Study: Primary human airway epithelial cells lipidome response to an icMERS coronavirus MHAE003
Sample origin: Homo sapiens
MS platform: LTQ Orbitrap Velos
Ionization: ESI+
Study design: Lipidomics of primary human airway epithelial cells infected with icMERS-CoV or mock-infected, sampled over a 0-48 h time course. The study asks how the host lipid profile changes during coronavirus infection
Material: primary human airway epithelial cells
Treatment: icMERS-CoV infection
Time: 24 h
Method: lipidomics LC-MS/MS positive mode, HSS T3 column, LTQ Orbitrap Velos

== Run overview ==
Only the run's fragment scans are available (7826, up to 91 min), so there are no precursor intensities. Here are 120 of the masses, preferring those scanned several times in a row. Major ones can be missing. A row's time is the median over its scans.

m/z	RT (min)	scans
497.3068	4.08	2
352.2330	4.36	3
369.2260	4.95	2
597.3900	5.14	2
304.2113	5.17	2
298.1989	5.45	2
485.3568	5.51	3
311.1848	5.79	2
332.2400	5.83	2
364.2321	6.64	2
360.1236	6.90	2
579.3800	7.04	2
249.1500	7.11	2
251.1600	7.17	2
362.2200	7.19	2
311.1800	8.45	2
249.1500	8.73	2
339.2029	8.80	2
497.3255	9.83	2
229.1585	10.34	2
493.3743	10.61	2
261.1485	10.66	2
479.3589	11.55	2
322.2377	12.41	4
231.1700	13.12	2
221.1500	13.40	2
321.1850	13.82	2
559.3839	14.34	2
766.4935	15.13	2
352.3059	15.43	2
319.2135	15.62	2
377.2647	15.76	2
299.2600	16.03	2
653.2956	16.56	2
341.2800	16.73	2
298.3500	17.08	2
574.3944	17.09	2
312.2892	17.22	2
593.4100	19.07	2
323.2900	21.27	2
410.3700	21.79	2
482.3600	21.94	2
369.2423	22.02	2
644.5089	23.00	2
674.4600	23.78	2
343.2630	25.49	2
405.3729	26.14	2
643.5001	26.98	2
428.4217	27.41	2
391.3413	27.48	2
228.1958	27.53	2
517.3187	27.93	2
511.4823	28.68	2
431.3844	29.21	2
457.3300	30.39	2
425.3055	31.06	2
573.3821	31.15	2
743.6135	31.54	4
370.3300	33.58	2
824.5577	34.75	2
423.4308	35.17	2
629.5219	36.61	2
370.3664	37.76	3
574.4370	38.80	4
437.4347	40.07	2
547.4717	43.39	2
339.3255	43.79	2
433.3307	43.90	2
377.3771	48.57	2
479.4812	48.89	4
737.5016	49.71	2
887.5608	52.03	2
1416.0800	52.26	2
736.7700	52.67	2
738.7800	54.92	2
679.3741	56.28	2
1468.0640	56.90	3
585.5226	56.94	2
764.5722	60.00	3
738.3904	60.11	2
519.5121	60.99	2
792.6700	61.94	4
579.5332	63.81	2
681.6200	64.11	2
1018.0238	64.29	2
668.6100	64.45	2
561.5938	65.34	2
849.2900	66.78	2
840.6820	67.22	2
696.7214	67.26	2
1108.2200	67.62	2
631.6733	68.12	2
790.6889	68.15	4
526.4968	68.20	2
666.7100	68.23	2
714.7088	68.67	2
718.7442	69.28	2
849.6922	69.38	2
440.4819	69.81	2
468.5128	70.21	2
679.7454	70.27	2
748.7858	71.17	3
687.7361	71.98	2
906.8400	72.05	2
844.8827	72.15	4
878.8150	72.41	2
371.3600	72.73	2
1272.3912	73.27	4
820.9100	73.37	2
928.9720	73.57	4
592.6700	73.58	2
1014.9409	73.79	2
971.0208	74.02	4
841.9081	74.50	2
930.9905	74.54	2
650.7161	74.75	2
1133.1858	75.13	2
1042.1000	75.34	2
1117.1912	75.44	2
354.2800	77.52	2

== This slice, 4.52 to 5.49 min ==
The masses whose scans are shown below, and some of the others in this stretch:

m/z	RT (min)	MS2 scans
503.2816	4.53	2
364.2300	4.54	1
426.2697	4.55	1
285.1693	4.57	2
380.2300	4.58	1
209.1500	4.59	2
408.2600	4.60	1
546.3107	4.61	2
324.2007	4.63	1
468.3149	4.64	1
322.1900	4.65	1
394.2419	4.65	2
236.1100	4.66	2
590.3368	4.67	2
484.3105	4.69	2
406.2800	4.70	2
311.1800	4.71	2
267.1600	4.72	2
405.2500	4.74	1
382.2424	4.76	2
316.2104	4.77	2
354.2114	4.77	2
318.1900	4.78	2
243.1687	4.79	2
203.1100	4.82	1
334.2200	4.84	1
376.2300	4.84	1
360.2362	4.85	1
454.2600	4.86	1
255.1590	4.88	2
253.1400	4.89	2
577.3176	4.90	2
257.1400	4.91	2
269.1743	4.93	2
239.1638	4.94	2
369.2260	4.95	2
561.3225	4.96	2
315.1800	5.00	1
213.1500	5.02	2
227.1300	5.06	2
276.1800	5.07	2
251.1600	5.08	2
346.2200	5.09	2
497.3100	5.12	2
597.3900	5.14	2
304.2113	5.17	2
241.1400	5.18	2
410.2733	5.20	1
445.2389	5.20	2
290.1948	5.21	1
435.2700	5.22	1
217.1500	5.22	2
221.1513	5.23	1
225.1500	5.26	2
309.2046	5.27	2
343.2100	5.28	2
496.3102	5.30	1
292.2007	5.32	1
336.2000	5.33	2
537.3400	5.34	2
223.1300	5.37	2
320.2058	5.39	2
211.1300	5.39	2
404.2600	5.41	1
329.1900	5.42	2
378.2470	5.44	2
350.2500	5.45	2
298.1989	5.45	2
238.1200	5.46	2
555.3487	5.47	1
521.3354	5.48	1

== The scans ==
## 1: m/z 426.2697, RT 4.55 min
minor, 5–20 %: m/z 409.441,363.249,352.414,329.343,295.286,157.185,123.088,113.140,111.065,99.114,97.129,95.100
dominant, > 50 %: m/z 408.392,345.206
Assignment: Tentative composition C19H40NO9+. This scan alone may not settle the call. Much of the strong signal is not assigned to this ion.

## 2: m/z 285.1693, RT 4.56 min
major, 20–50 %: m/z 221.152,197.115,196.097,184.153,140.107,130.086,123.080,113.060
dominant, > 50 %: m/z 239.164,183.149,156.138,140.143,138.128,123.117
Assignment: Mass differences fit CH2O2 to 239.164, C6H10O5 to 123.117. Low-mass fragments fit 140.143 C9H18N+, 140.107 C8H14NO+, 138.128 C9H16N+, 123.117 C9H15+.

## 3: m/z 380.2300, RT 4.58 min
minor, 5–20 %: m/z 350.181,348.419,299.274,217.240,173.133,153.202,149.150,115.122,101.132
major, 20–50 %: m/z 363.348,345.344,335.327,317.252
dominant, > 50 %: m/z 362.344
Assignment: Low-mass fragments fit 173.133 C13H17+, 115.122 C6H15N2+, 101.132 C7H17+.

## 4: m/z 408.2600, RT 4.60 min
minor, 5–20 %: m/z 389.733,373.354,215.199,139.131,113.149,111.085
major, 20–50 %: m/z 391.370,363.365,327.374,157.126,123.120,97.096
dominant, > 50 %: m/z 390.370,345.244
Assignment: Tentative composition C19H38NO8+. This scan alone may not settle the call. Much of the strong signal is not assigned to this ion.

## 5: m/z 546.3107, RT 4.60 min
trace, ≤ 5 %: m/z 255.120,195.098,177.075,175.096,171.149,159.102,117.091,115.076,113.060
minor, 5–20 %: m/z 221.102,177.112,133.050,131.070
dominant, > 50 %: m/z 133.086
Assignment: Likely formula C23H44O13 ([M+NH4]+, ion C23H48NO13+).
Chance of each structure for C23H44O13 [M+NH4]+: C=COCCOCCOCCOCCOCCOCCOCCOCCOCCOCCOC(=O)O (in silico): 9%; O=CCOCCOCCOCCOCCOCCOCCOCCOCCOCCOCCC(=O)O: 4%; CC(=O)OCCOCCOCCOCCOCCOCCOCCOCCOCCOCCC(=O)O: 3%; C=COC(=O)OCCOCCOCCOCCOCCOCCOCCOCCOCCOCCO (in silico): 3%; not listed: 81%
Peak assignments: 117.091 C6H13O2+; 131.070 C6H11O3+; 133.050 C5H9O4+; 133.086 C6H13O3+; 175.096 C8H15O4+; 177.112 C8H17O4+; 221.102 C9H17O6+

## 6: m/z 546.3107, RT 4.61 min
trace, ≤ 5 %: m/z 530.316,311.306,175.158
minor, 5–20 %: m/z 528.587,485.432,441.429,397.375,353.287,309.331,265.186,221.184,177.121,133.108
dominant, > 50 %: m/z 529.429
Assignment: Tentative composition C23H48NO13+. This scan alone may not settle the call. Much of the strong signal is not assigned to this ion.

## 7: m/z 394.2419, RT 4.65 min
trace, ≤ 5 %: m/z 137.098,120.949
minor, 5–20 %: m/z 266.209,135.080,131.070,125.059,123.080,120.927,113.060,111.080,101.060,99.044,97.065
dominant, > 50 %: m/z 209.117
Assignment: Ranked ion formulas (unconfirmed): C18H36NO8+ 0.60; C22H36NO3S+ 0.12. The first would be C18H32O8 as [M+NH4]+. If C18H36NO8+: fragments: 209.117 C12H17O3+, 135.080 C9H11O+, 131.070 C6H11O3+, 125.059 C7H9O2+, 123.080 C8H11O+, 113.060 C6H9O2+, 111.080 C7H11O+, 101.060 C5H9O2+, 99.044 C5H7O2+, 97.065 C6H9O+.

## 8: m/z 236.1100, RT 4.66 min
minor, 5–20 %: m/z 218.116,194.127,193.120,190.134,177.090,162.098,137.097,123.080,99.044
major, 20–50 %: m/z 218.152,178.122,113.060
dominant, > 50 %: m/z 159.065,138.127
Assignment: Low-mass fragments fit 138.127 C9H16N+, 137.097 C9H13O+.

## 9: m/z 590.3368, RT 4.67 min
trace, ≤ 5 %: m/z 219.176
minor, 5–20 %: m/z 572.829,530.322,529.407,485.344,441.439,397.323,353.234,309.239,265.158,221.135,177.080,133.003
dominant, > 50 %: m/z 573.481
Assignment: Ion formula C25H52NO14+; adduct and structure open. This scan alone may not settle the call. Much of the strong signal is not assigned to this ion.

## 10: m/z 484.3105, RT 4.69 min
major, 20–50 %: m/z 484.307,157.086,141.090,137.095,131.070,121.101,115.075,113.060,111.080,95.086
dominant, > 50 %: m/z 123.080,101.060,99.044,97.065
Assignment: Likely formula C22H42O10 ([M+NH4]+, ion C22H46NO10+).
Peak assignments: 95.086 C7H11+; 97.065 C6H9O+; 99.044 C5H7O2+; 101.060 C5H9O2+; 111.080 C7H11O+; 113.060 C6H9O2+; 115.075 C6H11O2+; 121.101 C9H13+; 123.080 C8H11O+; 131.070 C6H11O3+; 137.095 C9H13O+; 141.090 C8H13O2+; 157.086 C8H13O3+; 484.307 C22H46NO10+ precursor

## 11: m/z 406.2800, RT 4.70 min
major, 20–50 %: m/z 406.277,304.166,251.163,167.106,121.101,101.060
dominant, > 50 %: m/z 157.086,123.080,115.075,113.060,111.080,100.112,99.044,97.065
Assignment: Low-mass fragments fit 121.101 C9H13+, 100.112 C6H14N+. Ranked ion formulas (unconfirmed): C20H40NO7+ 0.38.

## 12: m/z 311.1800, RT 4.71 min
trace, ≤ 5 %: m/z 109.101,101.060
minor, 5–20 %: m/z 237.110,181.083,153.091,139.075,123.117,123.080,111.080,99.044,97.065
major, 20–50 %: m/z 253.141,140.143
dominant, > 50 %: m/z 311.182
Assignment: Low-mass fragments fit 140.143 C9H18N+, 123.117 C9H15+, 109.101 C8H13+, 101.060 C5H9O2+. Ranked ion formulas (unconfirmed): C12H27N2O7+ 0.33.

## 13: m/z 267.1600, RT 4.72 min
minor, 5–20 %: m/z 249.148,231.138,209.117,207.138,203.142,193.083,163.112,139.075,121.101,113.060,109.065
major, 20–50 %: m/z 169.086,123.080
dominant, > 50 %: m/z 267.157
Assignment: Low-mass fragments fit 121.101 C9H13+.

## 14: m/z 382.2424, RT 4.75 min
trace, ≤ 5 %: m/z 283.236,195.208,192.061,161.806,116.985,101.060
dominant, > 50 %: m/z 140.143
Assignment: Tentative composition C17H36NO8+. This ion alone may not settle the call.

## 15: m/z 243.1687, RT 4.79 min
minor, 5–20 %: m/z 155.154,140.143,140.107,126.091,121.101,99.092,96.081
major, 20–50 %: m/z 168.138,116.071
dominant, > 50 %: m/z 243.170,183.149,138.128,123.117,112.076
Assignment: Likely formula C12H22N2O3 ([M+H]+, ion C12H23N2O3+).
Peak assignments: 96.081 C6H10N+ (loss of C6H13NO3); 99.092 C5H11N2+ (loss of C7H12O3); 112.076 C6H10NO+ (loss of C6H13NO2); 116.071 C5H10NO2+ (loss of C7H13NO); 121.101 C9H13+ (loss of C3H10N2O3); 123.117 C9H15+ (loss of C3H8N2O3); 126.091 C7H12NO+ (loss of C5H11NO2); 138.128 C9H16N+ (loss of C3H7NO3); 140.107 C8H14NO+ (loss of C4H9NO2); 140.143 C9H18N+ (loss of C3H5NO3); 155.154 C9H19N2+ (loss of C3H4O3); 168.138 C10H18NO+ (loss of C2H5NO2); 183.149 C10H19N2O+ (loss of C2H4O2); 243.170 C12H23N2O3+ precursor

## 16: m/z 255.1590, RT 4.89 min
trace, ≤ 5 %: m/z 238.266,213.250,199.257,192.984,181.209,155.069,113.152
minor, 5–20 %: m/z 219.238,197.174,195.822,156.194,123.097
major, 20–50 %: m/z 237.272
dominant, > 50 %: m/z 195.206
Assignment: Tentative composition C14H23O4+. This scan alone may not settle the call. Much of the strong signal is not assigned to this ion.

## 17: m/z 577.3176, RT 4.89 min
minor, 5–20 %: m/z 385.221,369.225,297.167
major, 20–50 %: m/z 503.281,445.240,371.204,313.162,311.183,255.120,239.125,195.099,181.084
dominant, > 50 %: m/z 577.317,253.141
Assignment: Ranked ion formulas (unconfirmed): C26H50NaO12+ 0.16.

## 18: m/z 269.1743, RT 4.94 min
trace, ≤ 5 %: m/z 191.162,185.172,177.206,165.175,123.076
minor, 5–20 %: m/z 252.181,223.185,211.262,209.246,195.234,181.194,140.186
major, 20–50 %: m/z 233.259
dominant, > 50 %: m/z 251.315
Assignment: Ion formula C15H25O4+; adduct and structure open. This scan alone may not settle the call. Much of the strong signal is not assigned to this ion.

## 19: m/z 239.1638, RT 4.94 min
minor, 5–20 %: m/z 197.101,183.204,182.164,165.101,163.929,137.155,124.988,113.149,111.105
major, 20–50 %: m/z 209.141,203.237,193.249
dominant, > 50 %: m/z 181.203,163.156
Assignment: Ion formula C14H23O3+; adduct and structure open. This scan alone may not settle the call. Much of the strong signal is not assigned to this ion.

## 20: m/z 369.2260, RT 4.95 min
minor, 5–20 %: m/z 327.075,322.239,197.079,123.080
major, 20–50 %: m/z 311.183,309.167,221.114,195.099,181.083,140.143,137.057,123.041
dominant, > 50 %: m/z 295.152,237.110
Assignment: Low-mass fragments fit 140.143 C9H18N+.

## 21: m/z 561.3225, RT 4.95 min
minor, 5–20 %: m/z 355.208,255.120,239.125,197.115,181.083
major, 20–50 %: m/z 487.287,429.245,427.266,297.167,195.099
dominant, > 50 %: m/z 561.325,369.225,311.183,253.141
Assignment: Tentative composition C26H50NaO11+.
Peak assignments: 181.083 C8H14NaO3+; 195.099 C9H16NaO3+; 197.115 C9H18NaO3+; 239.125 C11H20NaO4+; 253.141 C12H22NaO4+; 255.120 C11H20NaO5+; 297.167 C14H26NaO5+; 311.183 C15H28NaO5+; 355.208 C17H32NaO6+; 369.225 C18H34NaO6+ (loss of C8H16O5); 427.266 C21H40NaO7+ (loss of C5H10O4); 429.245 C20H38NaO8+ (loss of C6H12O3); 561.325 C26H50NaO11+ precursor

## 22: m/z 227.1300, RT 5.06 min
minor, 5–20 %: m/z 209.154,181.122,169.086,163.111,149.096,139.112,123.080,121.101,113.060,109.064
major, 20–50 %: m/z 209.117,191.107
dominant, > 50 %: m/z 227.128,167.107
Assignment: Likely formula C12H18O4 ([M+H]+, ion C12H19O4+).
Peak assignments: 109.064 C7H9O+ (loss of C5H10O3); 113.060 C6H9O2+ (loss of C6H10O2); 121.101 C9H13+ (loss of C3H6O4); 123.080 C8H11O+ (loss of C4H8O3); 139.112 C9H15O+ (loss of C3H4O3); 149.096 C10H13O+ (loss of C2H6O3); 163.111 C11H15O+ (loss of CH2O2 + H2O); 167.107 C10H15O2+ (loss of C2H4O2); 169.086 C9H13O3+ (loss of C3H6O); 181.122 C11H17O2+ (loss of CH2O2); 191.107 C12H15O2+ (loss of 2 H2O); 209.117 C12H17O3+ (loss of H2O); 227.128 C12H19O4+ precursor

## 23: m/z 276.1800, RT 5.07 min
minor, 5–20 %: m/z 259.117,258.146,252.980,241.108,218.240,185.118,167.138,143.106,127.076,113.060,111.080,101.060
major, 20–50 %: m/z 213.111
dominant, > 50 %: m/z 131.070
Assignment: Tentative composition C13H26NO5+. This ion alone may not settle the call.
Peak assignments: 101.060 C5H9O2+ (loss of C8H17NO3); 111.080 C7H11O+ (loss of C6H15NO4); 113.060 C6H9O2+ (loss of C7H17NO3); 127.076 C7H11O2+ (loss of C6H15NO3); 131.070 C6H11O3+ (loss of C7H15NO2); 143.106 C8H15O2+ (loss of C5H11NO3); 185.118 C10H17O3+ (loss of C3H9NO2); 213.111 C11H17O4+

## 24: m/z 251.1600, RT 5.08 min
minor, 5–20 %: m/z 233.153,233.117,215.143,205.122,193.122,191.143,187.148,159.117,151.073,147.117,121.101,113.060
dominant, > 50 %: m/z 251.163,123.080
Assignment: No annotation.

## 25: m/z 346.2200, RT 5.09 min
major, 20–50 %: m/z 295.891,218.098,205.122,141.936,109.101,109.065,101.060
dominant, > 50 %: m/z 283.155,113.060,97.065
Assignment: Low-mass fragments fit 113.060 C6H9O2+, 109.101 C8H13+, 101.060 C5H9O2+. Ranked ion formulas (unconfirmed): C17H32NO6+ 0.13.

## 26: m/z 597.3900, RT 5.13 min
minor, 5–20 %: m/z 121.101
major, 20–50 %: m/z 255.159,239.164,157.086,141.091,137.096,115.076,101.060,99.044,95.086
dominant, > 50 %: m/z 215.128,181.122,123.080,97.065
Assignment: Low-mass fragments fit 121.101 C9H13+, 115.076 C6H11O2+, 95.086 C7H11+. Ranked ion formulas (unconfirmed): C33H58O7P+ 0.42; C40H53O4+ 0.13.

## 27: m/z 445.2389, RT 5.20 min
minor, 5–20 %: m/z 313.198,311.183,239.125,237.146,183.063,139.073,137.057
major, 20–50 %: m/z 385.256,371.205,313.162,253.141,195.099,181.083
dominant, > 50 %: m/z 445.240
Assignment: Tentative composition C20H38NaO9+.
Peak assignments: 137.057 C6H10NaO2+; 139.073 C6H12NaO2+; 181.083 C8H14NaO3+; 183.063 C7H12NaO4+; 195.099 C9H16NaO3+; 237.146 C12H22NaO3+; 239.125 C11H20NaO4+; 253.141 C12H22NaO4+ (loss of C8H16O5); 311.183 C15H28NaO5+ (loss of C5H10O4); 313.162 C14H26NaO6+ (loss of C6H12O3); 313.198 C15H30NaO5+ (loss of C5H8O4); 445.240 C20H38NaO9+ precursor

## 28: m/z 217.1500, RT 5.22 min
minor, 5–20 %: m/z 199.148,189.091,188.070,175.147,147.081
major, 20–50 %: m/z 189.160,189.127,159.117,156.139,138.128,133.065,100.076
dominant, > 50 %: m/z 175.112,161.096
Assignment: Low-mass fragments fit 156.139 C9H18NO+, 138.128 C9H16N+.

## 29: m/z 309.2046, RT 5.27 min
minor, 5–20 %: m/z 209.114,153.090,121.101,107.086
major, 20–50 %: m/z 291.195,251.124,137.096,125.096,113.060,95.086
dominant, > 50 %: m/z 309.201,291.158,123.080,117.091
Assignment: Tentative composition C18H29O4+.
Peak assignments: 95.086 C7H11+; 107.086 C8H11+; 113.060 C6H9O2+ (loss of C12H20O2); 117.091 C6H13O2+ (loss of C12H16O2); 121.101 C9H13+ (loss of C9H16O4); 123.080 C8H11O+ (loss of C10H18O3); 125.096 C8H13O+ (loss of C10H16O3); 137.096 C9H13O+ (loss of C9H16O3); 153.090 C9H13O2+ (loss of C9H16O2); 291.195 C18H27O3+ (loss of H2O)

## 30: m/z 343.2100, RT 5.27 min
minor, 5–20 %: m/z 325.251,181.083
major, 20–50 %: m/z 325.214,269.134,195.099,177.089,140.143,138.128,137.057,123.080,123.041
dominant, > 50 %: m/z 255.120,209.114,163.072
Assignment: Low-mass fragments fit 140.143 C9H18N+, 138.128 C9H16N+.

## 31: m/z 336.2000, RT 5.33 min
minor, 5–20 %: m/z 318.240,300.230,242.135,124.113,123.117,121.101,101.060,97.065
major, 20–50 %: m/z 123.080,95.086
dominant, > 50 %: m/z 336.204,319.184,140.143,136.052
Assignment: Tentative composition C15H30NO7+. The call may need more than this one scan.
Peak assignments: 95.086 C7H11+; 97.065 C6H9O+; 101.060 C5H9O2+; 121.101 C9H13+; 123.080 C8H11O+; 123.117 C9H15+; 136.052 C8H8O2+•; 336.204 C15H30NO7+ precursor

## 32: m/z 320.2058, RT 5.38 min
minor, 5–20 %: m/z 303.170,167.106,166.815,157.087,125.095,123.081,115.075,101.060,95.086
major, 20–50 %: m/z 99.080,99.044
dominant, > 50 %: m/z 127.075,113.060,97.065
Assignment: Ranked ion formulas (unconfirmed): C15H30NO6+ 0.84. If C15H30NO6+: peaks explained: 167.106 C10H15O2+, 157.087 C8H13O3+, 127.075 C7H11O2+, 125.095 C8H13O+, 123.081 C8H11O+, 115.075 C6H11O2+, 113.060 C6H9O2+, 101.060 C5H9O2+, 99.080 C6H11O+, 99.044 C5H7O2+, 97.065 C6H9O+, 95.086 C7H11+.

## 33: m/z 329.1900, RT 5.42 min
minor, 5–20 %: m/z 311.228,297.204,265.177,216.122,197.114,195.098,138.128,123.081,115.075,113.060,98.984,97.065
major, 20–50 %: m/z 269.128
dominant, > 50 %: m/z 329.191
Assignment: Low-mass fragments fit 138.128 C9H16N+, 123.081 C8H11O+, 113.060 C6H9O2+.

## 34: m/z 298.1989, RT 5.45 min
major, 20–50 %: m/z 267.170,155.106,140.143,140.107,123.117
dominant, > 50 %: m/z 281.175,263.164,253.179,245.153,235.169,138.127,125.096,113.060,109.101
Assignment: Mass differences fit CH3NO to 253.179. Ranked ion formulas (unconfirmed): C16H28NO4+ 0.56. If C16H28NO4+: fragments: 281.175 C16H25O4+, 263.164 C16H23O3+, 253.179 C15H25O3+, 245.153 C16H21O2+, 235.169 C15H23O2+, 155.106 C9H15O2+, 125.096 C8H13O+, 123.117 C9H15+, 113.060 C6H9O2+, 109.101 C8H13+.

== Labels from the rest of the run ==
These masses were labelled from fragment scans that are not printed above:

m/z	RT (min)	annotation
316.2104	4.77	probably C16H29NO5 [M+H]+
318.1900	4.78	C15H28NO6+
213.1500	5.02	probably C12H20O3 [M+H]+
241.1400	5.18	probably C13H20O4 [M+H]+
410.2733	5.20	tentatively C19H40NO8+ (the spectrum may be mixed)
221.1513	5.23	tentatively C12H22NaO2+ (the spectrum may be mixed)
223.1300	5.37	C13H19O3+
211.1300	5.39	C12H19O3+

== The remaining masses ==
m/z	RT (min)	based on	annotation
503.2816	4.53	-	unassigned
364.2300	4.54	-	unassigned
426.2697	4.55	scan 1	tentatively C19H40NO9+ (the spectrum may be mixed)
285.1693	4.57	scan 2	unassigned
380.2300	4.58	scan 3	unassigned
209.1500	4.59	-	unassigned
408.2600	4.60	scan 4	tentatively C19H38NO8+ (the spectrum may be mixed)
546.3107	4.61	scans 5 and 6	probably C23H44O13 [M+NH4]+
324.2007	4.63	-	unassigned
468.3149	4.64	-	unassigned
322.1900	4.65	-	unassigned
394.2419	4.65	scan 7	unassigned
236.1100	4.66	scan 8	unassigned
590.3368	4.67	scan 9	probably C25H52NO14+ (the spectrum may be mixed)
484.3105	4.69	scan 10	probably C22H42O10 [M+NH4]+
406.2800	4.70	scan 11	unassigned
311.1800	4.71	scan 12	unassigned
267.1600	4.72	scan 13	unassigned
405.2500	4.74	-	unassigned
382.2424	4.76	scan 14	tentatively C17H36NO8+
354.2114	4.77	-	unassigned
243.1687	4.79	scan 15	probably C12H22N2O3 [M+H]+
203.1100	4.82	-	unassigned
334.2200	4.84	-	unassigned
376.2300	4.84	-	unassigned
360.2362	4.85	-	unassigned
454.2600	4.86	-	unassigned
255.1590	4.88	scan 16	tentatively C14H23O4+ (the spectrum may be mixed)
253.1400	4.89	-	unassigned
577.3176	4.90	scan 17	unassigned
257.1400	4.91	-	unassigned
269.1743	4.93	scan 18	probably C15H25O4+ (the spectrum may be mixed)
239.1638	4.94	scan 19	probably C14H23O3+ (the spectrum may be mixed)
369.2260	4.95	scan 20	unassigned
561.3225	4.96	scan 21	tentatively C26H50NaO11+
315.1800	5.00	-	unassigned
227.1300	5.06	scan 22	probably C12H18O4 [M+H]+
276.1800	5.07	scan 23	tentatively C13H26NO5+
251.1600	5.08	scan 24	unassigned
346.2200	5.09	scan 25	unassigned
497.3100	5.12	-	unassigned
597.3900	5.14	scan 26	unassigned
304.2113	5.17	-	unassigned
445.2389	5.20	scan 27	tentatively C20H38NaO9+
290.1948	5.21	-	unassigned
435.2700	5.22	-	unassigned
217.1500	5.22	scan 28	unassigned
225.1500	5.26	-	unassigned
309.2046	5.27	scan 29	tentatively C18H29O4+
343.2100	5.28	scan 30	unassigned
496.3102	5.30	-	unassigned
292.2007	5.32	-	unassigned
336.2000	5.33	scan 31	tentatively C15H30NO7+
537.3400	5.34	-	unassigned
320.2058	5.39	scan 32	unassigned
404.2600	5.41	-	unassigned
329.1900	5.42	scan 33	unassigned
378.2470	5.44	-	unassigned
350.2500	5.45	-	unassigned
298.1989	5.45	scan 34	unassigned
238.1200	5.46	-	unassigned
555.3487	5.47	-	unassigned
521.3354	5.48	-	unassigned